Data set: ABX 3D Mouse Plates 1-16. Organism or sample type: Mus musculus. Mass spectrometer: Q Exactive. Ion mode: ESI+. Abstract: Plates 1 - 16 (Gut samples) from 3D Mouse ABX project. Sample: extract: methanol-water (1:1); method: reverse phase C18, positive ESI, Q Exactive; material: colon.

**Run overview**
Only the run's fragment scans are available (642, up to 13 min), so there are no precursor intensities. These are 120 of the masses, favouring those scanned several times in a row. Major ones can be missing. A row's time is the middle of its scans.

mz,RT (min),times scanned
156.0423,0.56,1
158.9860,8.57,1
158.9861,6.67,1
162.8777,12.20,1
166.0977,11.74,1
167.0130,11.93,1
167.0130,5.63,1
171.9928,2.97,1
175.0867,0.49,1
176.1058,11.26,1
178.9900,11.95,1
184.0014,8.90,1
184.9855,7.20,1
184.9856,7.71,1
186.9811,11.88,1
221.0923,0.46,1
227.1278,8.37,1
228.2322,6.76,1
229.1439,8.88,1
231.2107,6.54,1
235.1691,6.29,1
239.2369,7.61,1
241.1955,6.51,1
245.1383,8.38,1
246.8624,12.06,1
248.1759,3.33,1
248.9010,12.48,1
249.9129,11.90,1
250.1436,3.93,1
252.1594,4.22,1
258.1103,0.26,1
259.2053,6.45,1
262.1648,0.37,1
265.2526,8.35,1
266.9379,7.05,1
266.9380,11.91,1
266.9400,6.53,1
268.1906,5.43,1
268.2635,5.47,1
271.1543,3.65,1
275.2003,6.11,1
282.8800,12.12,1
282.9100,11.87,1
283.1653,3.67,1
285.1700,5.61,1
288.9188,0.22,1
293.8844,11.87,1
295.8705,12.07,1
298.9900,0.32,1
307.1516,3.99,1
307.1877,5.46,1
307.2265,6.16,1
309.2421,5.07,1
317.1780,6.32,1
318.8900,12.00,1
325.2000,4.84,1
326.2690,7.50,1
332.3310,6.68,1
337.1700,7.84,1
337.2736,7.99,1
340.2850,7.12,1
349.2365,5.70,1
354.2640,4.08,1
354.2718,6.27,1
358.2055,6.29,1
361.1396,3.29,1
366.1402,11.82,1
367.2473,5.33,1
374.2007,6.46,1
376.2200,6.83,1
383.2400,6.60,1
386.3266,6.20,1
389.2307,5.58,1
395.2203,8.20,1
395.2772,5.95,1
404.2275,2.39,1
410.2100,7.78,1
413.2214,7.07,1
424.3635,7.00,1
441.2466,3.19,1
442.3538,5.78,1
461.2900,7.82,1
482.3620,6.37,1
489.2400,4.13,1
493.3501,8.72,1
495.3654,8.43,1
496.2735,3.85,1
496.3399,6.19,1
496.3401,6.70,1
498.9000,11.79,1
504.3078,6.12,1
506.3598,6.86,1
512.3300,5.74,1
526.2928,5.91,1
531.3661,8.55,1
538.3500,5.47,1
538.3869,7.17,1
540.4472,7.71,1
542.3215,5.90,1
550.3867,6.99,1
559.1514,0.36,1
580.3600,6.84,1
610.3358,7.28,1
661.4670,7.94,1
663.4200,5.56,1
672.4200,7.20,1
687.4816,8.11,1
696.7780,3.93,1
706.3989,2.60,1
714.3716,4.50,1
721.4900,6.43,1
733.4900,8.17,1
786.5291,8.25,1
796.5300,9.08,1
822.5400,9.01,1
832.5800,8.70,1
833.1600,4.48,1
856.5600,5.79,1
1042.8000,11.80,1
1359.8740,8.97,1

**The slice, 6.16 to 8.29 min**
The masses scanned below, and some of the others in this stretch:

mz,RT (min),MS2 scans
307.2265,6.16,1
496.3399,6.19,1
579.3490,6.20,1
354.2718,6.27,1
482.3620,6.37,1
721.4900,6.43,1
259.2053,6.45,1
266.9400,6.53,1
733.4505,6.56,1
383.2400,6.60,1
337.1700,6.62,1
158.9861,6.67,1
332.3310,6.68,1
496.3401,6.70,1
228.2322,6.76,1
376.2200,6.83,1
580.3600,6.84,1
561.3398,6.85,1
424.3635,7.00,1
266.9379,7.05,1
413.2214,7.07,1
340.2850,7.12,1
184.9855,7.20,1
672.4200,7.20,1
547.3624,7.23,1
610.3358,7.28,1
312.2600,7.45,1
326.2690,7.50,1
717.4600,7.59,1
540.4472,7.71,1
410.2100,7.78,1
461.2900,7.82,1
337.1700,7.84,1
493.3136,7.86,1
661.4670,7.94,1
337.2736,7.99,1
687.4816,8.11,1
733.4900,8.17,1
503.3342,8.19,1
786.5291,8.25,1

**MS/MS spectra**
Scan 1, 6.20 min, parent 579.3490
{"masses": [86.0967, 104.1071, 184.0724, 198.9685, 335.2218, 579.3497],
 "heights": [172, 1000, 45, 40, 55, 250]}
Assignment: By mass alone: 104.1071 C5H14NO+, 86.0967 C5H12N+. No formula scored well. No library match.

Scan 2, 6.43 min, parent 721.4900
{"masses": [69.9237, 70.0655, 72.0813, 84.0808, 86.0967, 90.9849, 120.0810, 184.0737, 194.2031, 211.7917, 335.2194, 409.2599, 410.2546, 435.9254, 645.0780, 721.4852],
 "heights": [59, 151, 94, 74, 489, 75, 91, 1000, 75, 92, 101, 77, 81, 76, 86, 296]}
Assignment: By mass alone: 120.0810 C8H10N+, 86.0967 C5H12N+, 84.0808 C5H10N+, 72.0813 C4H10N+, 70.0655 C4H8N+. No formula scored well. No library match.

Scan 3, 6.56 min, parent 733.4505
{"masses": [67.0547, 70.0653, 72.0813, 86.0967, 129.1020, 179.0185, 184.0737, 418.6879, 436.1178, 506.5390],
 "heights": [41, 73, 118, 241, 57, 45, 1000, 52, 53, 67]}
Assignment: By mass alone: 86.0967 C5H12N+, 72.0813 C4H10N+, 70.0653 C4H8N+. No formula scored well. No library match.

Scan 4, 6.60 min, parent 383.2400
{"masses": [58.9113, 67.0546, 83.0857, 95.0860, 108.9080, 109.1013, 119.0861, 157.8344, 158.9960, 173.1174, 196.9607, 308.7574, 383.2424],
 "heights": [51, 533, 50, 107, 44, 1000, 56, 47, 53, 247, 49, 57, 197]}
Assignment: By mass alone: 173.1174 C9H17O3+, 119.0861 C9H11+, 109.1013 C8H13+, 95.0860 C7H11+, 67.0546 C5H7+. Candidate ion formulas, none certain: C19H36NaO6+, score 0.18. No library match.

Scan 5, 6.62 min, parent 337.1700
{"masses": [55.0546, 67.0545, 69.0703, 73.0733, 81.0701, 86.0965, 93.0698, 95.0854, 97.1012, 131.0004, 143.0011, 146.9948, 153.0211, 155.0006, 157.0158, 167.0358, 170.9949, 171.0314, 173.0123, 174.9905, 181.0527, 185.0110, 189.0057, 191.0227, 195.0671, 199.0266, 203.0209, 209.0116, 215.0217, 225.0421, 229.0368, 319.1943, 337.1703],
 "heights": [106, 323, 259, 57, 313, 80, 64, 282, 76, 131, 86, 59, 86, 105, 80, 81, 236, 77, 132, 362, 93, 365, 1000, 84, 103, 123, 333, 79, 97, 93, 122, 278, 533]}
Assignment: By mass alone: 97.1012 C7H13+, 95.0854 C7H11+, 93.0698 C7H9+, 86.0965 C5H12N+, 81.0701 C6H9+, 69.0703 C5H9+, 67.0545 C5H7+, 55.0546 C4H7+. No formula scored well. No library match.

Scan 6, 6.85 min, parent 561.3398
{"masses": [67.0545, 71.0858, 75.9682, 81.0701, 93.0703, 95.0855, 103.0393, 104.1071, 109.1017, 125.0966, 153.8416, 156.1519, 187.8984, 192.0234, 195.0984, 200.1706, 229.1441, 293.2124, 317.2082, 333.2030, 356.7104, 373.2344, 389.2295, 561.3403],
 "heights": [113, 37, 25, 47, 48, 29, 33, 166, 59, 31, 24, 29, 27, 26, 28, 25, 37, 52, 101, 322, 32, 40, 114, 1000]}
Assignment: By mass alone: 125.0966 C8H13O+, 109.1017 C8H13+, 104.1071 C5H14NO+, 103.0393 C4H7O3+, 95.0855 C7H11+, 93.0703 C7H9+, 81.0701 C6H9+, 71.0858 C5H11+, 67.0545 C5H7+. No formula scored well. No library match.

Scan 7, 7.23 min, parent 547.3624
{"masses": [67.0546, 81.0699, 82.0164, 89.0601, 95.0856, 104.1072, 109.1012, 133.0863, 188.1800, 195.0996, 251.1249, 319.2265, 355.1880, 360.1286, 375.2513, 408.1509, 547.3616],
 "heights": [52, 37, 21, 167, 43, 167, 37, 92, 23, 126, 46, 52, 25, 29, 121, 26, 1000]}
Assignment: By mass alone: 133.0863 C6H13O3+, 109.1012 C8H13+, 104.1072 C5H14NO+, 95.0856 C7H11+, 89.0601 C4H9O2+, 81.0699 C6H9+, 67.0546 C5H7+. No formula scored well. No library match.

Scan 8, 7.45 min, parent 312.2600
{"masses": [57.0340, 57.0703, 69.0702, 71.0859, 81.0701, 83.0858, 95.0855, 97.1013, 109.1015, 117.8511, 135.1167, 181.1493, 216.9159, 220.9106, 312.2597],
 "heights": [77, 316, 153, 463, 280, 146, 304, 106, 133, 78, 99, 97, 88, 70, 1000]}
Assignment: By mass alone: 109.1015 C8H13+, 97.1013 C7H13+, 95.0855 C7H11+, 83.0858 C6H11+, 81.0701 C6H9+, 71.0859 C5H11+, 69.0702 C5H9+, 57.0703 C4H9+, 57.0340 C3H5O+. No formula scored well. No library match.

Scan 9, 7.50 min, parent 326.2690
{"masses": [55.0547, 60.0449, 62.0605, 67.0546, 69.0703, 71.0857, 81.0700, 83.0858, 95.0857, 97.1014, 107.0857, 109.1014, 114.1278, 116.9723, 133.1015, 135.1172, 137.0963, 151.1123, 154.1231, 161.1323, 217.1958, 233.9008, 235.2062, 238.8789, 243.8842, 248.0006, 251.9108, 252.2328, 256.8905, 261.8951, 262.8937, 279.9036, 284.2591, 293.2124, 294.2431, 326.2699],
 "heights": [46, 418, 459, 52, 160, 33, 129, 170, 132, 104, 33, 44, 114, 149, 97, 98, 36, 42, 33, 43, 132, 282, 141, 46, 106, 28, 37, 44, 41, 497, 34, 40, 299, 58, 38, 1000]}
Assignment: Composition C19H36NO3+; not identified further.
Peak formulas, by exact mass:
55.0547 = C4H7+
60.0449 = C2H6NO+
62.0605 = C2H8NO+
67.0546 = C5H7+
69.0703 = C5H9+
71.0857 = C5H11+
81.0700 = C6H9+
83.0858 = C6H11+
95.0857 = C7H11+
97.1014 = C7H13+
107.0857 = C8H11+
109.1014 = C8H13+
114.1278 = C7H16N+
133.1015 = C10H13+
135.1172 = C10H15+ (C9H21NO3 lost)
137.0963 = C9H13O+ (C10H23NO2 lost)
151.1123 = C10H15O+ (C9H21NO2 lost)
154.1231 = C9H16NO+ (C10H20O2 lost)
161.1323 = C12H17+
217.1958 = C16H25+
235.2062 = C16H27O+ (C3H9NO2 lost)
252.2328 = C16H30NO+ (C3H6O2 lost)
284.2591 = C17H34NO2+ (C2H2O lost)
294.2431 = C18H32NO2+ (CH4O lost)
326.2699 = C19H36NO3+ (precursor)

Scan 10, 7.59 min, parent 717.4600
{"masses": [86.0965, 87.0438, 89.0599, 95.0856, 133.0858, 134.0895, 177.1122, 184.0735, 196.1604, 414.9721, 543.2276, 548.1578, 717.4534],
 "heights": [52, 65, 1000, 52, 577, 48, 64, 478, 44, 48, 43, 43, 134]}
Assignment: By mass alone: 133.0858 C6H13O3+, 95.0856 C7H11+, 89.0599 C4H9O2+, 87.0438 C4H7O2+, 86.0965 C5H12N+. No formula scored well. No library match.

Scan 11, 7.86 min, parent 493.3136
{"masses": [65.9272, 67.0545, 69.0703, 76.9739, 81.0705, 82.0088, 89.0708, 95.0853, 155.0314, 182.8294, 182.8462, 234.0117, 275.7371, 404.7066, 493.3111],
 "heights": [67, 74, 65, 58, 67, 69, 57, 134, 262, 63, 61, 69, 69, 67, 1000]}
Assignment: By mass alone: 95.0853 C7H11+, 89.0708 C3H9N2O+, 81.0705 C6H9+, 69.0703 C5H9+, 67.0545 C5H7+. No formula scored well. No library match.

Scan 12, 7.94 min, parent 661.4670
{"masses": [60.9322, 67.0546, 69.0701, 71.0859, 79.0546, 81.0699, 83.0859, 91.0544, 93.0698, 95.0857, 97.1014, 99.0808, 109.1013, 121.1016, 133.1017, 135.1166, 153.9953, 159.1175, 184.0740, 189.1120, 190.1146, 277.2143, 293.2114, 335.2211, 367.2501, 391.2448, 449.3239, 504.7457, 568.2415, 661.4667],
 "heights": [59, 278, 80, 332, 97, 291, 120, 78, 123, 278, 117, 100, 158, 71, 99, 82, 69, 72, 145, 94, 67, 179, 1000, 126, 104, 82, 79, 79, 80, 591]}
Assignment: By mass alone: 159.1175 C12H15+, 135.1166 C10H15+, 133.1017 C10H13+, 121.1016 C9H13+, 109.1013 C8H13+, 99.0808 C6H11O+, 97.1014 C7H13+, 95.0857 C7H11+, 93.0698 C7H9+, 91.0544 C7H7+, 83.0859 C6H11+, 81.0699 C6H9+, 79.0546 C6H7+, 71.0859 C5H11+, 69.0701 C5H9+, 67.0546 C5H7+. No formula scored well. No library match.

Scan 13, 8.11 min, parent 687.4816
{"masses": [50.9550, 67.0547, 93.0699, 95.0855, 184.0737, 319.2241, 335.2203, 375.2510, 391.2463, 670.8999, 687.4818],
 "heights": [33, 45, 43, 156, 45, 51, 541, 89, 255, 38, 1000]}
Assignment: Tentative composition C39H68NaO8+.
Peak formulas, by exact mass:
67.0547 = C5H7+
93.0699 = C7H9+
95.0855 = C7H11+
319.2241 = C18H32NaO3+
335.2203 = C18H32NaO4+
375.2510 = C21H36NaO4+
391.2463 = C21H36NaO5+
687.4818 = C39H68NaO8+ (precursor)

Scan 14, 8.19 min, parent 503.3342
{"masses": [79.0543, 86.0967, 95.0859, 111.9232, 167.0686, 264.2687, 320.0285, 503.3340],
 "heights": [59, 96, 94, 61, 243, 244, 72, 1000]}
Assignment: By mass alone: 95.0859 C7H11+, 86.0967 C5H12N+, 79.0543 C6H7+. No formula scored well. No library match.

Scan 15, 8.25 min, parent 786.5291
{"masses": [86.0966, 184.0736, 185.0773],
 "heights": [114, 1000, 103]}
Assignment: Tentative composition C42H77NO10P+. Class: Glycerophospholipids.
Peak formulas, by exact mass:
86.0966 = C5H12N+
184.0736 = C5H15NO4P+

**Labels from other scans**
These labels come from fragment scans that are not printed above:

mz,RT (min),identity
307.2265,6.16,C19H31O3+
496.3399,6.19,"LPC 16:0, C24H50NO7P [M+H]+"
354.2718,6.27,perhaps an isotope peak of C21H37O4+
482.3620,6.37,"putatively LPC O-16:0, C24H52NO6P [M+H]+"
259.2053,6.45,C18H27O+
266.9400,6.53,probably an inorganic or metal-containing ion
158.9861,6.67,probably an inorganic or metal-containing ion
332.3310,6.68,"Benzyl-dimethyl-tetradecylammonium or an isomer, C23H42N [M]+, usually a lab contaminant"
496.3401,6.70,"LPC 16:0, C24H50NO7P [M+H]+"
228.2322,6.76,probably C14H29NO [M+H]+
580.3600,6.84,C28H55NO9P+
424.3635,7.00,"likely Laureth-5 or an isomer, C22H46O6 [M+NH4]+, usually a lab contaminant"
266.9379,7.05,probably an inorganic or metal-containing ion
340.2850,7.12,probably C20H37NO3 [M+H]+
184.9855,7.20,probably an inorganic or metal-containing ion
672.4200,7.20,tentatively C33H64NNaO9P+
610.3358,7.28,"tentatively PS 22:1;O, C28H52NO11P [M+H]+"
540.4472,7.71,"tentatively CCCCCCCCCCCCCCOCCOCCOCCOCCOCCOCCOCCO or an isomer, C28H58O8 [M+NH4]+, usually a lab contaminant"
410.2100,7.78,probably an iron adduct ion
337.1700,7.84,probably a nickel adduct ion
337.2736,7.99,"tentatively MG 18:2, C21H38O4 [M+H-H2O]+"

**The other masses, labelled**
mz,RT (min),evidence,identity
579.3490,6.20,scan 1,unknown
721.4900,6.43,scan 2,unknown
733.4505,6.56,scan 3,unknown
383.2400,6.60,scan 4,unknown
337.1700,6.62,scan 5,unknown
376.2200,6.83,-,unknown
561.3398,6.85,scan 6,unknown
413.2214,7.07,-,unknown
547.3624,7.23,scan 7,unknown
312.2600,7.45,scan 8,unknown
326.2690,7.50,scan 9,C19H36NO3+
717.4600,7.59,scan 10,unknown
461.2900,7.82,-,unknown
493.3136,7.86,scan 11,unknown
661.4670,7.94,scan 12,unknown
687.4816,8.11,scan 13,tentatively C39H68NaO8+
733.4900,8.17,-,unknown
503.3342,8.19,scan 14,unknown
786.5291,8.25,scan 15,tentatively C42H77NO10P+